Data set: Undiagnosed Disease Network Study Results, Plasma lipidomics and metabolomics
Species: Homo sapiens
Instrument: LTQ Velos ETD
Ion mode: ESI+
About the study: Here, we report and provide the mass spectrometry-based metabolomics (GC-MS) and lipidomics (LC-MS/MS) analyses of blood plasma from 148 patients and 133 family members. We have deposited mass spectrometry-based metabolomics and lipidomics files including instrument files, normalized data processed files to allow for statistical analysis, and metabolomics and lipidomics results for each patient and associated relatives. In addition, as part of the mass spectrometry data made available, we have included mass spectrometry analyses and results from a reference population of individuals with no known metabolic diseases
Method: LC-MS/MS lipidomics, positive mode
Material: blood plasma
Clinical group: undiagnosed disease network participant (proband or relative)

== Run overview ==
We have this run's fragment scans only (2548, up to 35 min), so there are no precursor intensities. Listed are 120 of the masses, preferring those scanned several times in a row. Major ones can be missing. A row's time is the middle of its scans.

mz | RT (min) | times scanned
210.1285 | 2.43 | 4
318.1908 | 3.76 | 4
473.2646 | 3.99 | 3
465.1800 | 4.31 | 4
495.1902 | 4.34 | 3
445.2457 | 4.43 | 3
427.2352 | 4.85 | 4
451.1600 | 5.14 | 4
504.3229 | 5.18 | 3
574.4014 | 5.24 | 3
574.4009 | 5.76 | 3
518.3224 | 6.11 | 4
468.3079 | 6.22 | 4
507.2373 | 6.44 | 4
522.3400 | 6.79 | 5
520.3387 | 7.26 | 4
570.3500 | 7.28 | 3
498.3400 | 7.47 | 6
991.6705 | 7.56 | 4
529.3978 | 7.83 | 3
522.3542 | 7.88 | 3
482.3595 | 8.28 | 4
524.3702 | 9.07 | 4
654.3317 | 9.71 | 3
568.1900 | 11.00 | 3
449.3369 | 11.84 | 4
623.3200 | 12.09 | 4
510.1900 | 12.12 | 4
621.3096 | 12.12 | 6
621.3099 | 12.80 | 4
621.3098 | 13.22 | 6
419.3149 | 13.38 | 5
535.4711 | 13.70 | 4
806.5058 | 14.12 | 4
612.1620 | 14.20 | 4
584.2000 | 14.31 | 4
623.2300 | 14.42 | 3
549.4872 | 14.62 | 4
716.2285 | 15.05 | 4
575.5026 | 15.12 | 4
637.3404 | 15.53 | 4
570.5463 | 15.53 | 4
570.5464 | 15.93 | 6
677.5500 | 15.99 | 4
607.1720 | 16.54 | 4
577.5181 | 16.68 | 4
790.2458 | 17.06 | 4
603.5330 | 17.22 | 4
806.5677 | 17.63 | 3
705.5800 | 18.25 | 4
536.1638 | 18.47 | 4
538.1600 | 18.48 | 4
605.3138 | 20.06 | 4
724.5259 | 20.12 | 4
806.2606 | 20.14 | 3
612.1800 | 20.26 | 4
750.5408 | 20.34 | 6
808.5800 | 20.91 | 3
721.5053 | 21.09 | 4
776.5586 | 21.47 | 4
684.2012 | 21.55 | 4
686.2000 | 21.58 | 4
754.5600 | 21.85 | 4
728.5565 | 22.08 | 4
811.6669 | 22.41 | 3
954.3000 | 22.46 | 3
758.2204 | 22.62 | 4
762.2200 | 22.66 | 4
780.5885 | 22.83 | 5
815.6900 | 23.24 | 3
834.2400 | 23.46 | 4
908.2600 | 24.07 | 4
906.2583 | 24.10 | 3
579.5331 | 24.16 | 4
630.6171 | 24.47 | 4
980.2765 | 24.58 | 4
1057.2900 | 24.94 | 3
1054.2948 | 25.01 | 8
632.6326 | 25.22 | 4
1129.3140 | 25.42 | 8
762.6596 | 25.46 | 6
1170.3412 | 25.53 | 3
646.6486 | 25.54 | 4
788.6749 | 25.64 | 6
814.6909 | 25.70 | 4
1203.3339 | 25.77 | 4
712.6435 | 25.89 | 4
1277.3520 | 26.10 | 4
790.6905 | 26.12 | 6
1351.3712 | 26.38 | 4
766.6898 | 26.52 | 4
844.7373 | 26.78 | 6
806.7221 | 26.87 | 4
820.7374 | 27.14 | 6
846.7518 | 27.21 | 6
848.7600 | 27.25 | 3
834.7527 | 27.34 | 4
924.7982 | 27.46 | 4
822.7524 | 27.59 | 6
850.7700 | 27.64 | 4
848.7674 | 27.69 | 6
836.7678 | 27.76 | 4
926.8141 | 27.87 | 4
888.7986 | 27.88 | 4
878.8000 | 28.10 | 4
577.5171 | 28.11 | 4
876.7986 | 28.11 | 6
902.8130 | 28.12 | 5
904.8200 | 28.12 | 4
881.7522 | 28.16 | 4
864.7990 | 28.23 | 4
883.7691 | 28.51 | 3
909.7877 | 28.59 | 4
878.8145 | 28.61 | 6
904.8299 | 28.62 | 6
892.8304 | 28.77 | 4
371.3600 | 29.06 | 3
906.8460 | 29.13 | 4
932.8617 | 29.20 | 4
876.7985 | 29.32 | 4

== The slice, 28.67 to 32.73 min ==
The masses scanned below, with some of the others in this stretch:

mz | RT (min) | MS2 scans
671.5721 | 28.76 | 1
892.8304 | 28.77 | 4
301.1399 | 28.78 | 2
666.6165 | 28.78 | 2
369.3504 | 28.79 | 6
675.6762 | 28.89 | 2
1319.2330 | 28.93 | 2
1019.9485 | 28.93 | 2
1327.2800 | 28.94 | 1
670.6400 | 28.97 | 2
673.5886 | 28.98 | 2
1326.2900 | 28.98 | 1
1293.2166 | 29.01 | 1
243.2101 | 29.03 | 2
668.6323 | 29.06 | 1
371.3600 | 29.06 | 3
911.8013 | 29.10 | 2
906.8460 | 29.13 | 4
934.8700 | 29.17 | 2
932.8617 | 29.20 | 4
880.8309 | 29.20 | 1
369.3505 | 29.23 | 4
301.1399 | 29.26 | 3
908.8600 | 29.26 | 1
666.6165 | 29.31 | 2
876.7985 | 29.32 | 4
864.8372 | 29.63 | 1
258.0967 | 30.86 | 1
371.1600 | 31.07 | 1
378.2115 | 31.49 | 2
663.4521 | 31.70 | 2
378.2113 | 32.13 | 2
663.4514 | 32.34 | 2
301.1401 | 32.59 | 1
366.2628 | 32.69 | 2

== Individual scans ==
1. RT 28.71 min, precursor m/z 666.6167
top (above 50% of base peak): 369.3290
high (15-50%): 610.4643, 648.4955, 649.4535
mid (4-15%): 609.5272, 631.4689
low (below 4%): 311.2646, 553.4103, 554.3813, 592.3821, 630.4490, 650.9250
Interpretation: Ion formula C45H80NO2+; adduct and structure open. A better scan would help confirm this. Some main peaks are unassigned, so the spectrum may be mixed.

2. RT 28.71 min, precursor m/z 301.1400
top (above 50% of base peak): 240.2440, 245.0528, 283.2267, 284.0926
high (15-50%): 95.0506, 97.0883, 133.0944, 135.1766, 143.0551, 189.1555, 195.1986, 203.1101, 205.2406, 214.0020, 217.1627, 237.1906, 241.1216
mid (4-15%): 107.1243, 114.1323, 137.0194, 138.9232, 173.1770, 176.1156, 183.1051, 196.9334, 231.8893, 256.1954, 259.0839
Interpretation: Ion formula C16H22NaO4+; adduct and structure open. A better scan would help confirm this.

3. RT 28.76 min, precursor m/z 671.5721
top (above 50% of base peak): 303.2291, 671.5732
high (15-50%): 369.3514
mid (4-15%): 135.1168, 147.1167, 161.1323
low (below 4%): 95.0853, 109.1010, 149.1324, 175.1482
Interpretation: A weak lead: CE 18:2, C45H76O2, [M+Na]+.
Peak formulas, by exact mass: 671.5732 precursor; 369.3514 C27H45+; 303.2291 C18H32NaO2+; 161.1323 C12H17+; 147.1167 C11H15+; 135.1168 C10H15+

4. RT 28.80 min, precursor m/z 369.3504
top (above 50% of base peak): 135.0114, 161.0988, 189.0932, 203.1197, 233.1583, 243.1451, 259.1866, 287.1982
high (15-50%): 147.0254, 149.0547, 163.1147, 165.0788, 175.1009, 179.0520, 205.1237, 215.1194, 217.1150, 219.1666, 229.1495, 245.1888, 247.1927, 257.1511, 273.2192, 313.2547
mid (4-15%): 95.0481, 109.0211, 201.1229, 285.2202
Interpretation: Ion formula C27H45+; adduct and structure open. A better scan would help confirm this. Some main peaks are unassigned, so the spectrum may be mixed.

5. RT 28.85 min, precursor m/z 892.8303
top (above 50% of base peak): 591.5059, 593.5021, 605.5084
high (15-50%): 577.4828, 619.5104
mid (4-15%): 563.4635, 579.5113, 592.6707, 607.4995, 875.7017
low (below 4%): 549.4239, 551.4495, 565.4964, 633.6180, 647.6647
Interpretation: Ion formula probably C56H110NO6+. Some main peaks are unassigned, so the spectrum may be mixed.

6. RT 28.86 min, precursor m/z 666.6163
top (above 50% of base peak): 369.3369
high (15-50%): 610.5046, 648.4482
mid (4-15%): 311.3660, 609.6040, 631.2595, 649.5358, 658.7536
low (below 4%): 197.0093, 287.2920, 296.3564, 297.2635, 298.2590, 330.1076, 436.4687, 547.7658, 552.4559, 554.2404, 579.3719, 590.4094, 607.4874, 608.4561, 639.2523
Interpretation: Comes out with scan 3, and together they fit one molecule, C45H76O2, as [M+Na]+ there and [M+NH4]+ here. The ion is then C45H80NO2+.

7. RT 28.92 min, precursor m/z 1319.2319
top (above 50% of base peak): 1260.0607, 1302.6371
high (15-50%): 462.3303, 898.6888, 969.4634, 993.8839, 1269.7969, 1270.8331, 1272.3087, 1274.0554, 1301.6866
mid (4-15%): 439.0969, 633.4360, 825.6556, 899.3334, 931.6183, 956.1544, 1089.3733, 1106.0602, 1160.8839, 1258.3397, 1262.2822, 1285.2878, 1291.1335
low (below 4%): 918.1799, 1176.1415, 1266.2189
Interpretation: Ion formula C90H160NO4+; adduct and structure open. Another ion of the same compound would help confirm this. Some main peaks are unassigned, so the spectrum may be mixed.

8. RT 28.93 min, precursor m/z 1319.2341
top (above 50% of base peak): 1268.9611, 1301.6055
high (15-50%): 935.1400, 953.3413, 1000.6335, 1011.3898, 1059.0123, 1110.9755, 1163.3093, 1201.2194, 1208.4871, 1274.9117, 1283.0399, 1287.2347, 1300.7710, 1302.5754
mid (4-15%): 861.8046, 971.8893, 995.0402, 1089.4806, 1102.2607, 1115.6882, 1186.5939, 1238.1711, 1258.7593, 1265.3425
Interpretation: Ion formula C90H160NO4+; adduct and structure open. Another ion of the same compound would help confirm this. Some main peaks are unassigned, so the spectrum may be mixed.

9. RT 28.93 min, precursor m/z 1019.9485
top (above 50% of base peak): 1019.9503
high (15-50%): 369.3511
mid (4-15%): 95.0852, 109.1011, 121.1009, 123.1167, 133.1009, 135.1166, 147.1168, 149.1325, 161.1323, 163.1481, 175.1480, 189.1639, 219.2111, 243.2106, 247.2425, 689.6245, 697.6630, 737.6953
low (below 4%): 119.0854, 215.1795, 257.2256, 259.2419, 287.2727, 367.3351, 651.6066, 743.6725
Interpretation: Ion C72H123O2+, likely [M+H]+ of C72H122O2; structure open. A better scan would help confirm this.
Chance of each structure for C72H122O2 [M+H]+: 0.25 CC(C)CCCC(C)C1CCC2C3CC=C4CC(CCCCCCCCC=CCCCCCCCC(=O)OC5CCC6(C)C(=CCC7C6CCC6(C)C(C(C)CCCC(C)C)CCC76)C5)CCC4(C)C3CCC12C; 0.75 other
Peak formulas, by exact mass: 1019.9503 precursor; 737.6953 C54H89+; 697.6630 C51H85+; 689.6245 C48H81O2+; 651.6066 C45H79O2+; 369.3511 C27H45+; 367.3351 C27H43+; 287.2727 C21H35+; 259.2419 C19H31+; 257.2256 C19H29+; 247.2425 C18H31+; 243.2106 C18H27+; 219.2111 C16H27+; 215.1795 C16H23+; 189.1639 C14H21+; 175.1480 C13H19+; 163.1481 C12H19+; 161.1323 C12H17+; 149.1325 C11H17+; 147.1168 C11H15+; 135.1166 C10H15+; 133.1009 C10H13+; 123.1167 C9H15+; 121.1009 C9H13+; 119.0854 C9H11+; 109.1011 C8H13+; 95.0852 C7H11+

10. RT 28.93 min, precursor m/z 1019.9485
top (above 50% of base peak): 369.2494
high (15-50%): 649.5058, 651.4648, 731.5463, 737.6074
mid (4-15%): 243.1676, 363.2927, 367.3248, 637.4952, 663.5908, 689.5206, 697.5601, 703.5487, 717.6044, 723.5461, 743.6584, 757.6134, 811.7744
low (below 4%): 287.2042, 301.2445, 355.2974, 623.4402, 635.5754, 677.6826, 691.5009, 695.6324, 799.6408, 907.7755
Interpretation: Ion formula probably C72H123O2+. A better scan would help confirm this. Some main peaks are unassigned, so the spectrum may be mixed.

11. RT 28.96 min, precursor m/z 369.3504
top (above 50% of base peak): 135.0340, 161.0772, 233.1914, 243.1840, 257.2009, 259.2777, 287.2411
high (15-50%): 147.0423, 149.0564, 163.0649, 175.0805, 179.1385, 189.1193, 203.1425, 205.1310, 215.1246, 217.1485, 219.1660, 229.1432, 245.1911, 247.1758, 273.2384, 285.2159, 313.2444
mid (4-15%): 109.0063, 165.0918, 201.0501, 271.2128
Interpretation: Ion formula C27H45+; adduct and structure open. A better scan would help confirm this. Some main peaks are unassigned, so the spectrum may be mixed.

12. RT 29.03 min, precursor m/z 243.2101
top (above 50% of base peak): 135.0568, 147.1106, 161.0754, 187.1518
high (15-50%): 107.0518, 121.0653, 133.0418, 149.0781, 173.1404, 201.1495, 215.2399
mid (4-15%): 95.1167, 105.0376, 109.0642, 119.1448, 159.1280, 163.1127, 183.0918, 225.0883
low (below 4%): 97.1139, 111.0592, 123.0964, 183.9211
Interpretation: Ion formula C18H27+; adduct and structure open. A better scan would help confirm this. Some main peaks are unassigned, so the spectrum may be mixed.

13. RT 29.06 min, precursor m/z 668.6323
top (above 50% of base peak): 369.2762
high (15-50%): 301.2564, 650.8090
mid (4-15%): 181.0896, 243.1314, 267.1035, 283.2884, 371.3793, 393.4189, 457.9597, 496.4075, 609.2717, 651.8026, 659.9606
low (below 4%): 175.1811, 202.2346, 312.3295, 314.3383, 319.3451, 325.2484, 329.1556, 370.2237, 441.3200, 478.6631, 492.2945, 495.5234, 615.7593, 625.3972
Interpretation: Ion formula C45H82NO2+; adduct and structure open. A better scan would help confirm this. Some main peaks are unassigned, so the spectrum may be mixed.

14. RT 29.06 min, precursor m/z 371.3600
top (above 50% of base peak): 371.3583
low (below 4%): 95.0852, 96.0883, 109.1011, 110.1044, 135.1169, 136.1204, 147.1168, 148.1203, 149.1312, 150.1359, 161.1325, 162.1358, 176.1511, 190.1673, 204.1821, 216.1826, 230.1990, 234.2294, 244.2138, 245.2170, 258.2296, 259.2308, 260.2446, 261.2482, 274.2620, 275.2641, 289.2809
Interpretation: Low-mass fragments fit 161.1325 C12H17+, 147.1168 C11H15+, 135.1169 C10H15+, 109.1011 C8H13+, 95.0852 C7H11+. No confident formula. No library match.

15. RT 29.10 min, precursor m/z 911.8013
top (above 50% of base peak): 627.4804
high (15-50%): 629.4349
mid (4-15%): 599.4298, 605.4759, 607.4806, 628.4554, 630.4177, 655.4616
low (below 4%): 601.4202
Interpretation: Ion formula C57H108NaO6+; adduct and structure open. A better scan would help confirm this. Some main peaks are unassigned, so the spectrum may be mixed.

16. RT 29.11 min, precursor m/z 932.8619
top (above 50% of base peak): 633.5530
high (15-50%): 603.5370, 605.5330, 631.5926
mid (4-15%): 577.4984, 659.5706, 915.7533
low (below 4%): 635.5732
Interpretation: Ion formula C59H114NO6+; adduct and structure open. A better scan would help confirm this. Some main peaks are unassigned, so the spectrum may be mixed.

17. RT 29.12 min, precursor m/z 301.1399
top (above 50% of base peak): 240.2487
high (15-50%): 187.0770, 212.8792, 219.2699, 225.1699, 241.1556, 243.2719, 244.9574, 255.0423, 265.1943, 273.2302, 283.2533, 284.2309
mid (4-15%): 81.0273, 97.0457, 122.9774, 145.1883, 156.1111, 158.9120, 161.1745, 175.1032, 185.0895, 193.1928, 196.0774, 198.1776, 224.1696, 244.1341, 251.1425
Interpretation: Ion formula probably C16H22NaO4+. A better scan would help confirm this.

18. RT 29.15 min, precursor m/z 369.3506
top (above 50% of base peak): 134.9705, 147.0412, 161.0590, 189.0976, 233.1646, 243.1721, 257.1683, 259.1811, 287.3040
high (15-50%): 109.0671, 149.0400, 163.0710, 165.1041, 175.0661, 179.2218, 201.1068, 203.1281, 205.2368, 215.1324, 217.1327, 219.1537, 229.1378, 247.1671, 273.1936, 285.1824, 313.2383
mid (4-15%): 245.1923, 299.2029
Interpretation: Ion formula C27H45+; adduct and structure open. A better scan would help confirm this. Some main peaks are unassigned, so the spectrum may be mixed.

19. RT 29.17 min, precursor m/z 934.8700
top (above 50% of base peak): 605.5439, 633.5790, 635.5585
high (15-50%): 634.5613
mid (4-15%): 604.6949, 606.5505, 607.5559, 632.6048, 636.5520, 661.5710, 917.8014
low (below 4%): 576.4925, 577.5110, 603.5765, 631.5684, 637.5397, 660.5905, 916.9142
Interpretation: Ion formula probably C59H114NO6+. Class: Glycerolipids. The selected precursor is its M+2 isotope peak.

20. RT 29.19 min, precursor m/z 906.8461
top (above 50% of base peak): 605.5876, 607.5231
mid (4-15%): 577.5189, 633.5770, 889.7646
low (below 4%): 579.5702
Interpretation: Ion formula probably C57H112NO6+.
Peak formulas, by exact mass: 605.5876 C40H77O3+; 577.5189 C37H69O4+

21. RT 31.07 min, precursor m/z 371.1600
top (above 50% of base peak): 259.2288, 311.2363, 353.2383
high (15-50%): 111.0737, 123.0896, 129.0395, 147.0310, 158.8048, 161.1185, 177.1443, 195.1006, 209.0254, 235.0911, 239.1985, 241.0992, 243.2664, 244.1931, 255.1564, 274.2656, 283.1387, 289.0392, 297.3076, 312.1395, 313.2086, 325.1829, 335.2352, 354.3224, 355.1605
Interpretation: No confident formula. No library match.

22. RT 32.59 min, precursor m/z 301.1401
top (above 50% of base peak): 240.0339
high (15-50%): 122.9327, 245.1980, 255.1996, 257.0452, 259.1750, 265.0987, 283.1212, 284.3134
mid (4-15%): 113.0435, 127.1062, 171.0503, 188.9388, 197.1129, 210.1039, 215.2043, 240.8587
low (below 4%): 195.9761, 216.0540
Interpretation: Ion formula probably C16H22NaO4+. A better scan would help confirm this.

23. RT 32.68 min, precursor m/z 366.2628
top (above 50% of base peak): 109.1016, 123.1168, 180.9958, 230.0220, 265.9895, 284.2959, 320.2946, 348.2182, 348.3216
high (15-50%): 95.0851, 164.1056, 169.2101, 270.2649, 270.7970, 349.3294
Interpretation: Ion formula probably C21H36NO4+. A better scan would help confirm this.

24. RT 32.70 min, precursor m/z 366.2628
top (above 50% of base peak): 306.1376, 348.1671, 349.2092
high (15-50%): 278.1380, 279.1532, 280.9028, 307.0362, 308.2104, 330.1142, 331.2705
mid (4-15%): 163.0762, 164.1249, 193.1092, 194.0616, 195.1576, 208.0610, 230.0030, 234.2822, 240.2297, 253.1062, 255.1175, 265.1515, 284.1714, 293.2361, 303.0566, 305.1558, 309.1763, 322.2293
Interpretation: Ion formula probably C21H36NO4+. Some main peaks are unassigned, so the spectrum may be mixed.

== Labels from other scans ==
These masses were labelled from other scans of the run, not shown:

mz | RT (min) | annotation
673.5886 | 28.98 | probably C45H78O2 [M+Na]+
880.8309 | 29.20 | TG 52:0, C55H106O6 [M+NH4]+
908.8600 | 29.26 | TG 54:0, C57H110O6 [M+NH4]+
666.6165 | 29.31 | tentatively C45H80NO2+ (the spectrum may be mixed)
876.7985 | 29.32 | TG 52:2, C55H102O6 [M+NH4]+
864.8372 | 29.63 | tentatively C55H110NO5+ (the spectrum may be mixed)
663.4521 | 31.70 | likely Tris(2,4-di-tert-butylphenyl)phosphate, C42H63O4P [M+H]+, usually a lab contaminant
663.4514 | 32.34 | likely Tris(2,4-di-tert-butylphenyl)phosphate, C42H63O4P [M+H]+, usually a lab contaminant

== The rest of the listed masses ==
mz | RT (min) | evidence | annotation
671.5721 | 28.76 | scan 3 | tentatively CE 18:2, C45H76O2 [M+Na]+
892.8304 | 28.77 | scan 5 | tentatively C56H110NO6+ (the spectrum may be mixed)
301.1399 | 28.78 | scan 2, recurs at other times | probably C16H22NaO4+ (perhaps background, or a peak's tail)
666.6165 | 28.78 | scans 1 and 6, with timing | probably [M+NH4]+ of the molecule that gives 671.5721 (tentatively CE 18:2)
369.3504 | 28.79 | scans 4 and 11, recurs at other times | probably C27H45+ (the spectrum may be mixed) (perhaps background, or a peak's tail)
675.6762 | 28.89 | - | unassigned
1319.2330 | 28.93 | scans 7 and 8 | probably C90H160NO4+ (the spectrum may be mixed)
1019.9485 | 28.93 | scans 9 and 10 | probably C72H122O2 [M+H]+
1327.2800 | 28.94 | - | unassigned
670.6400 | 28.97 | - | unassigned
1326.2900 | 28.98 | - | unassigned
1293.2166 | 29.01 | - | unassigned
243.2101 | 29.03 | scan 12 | probably C18H27+ (the spectrum may be mixed)
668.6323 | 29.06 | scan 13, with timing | probably [M+NH4]+ of the molecule that gives 673.5886 (C45H78O2)
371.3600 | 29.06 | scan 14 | unassigned
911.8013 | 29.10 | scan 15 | probably C57H108NaO6+ (the spectrum may be mixed)
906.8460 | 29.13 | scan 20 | tentatively C57H112NO6+
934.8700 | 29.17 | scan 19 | perhaps an isotope peak of C59H114NO6+
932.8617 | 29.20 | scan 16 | probably C59H114NO6+ (the spectrum may be mixed)
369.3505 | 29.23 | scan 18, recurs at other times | probably C27H45+ (the spectrum may be mixed) (perhaps background, or a peak's tail)
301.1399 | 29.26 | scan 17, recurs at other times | tentatively C16H22NaO4+ (perhaps background, or a peak's tail)
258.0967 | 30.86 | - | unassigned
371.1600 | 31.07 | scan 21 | unassigned
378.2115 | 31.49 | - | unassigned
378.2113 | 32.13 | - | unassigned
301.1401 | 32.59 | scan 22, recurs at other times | tentatively C16H22NaO4+ (perhaps background, or a peak's tail)
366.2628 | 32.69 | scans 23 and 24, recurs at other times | tentatively C21H36NO4+ (perhaps background, or a peak's tail)

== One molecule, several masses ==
- At 28.76 min, 2 masses probably come from one molecule, tentatively CE 18:2 (C45H76O2): 671.5721 [M+Na]+ and 666.6165 [M+NH4]+.
- At 28.98 min, 2 masses probably come from one molecule, C45H78O2: 673.5886 [M+Na]+ and 668.6323 [M+NH4]+.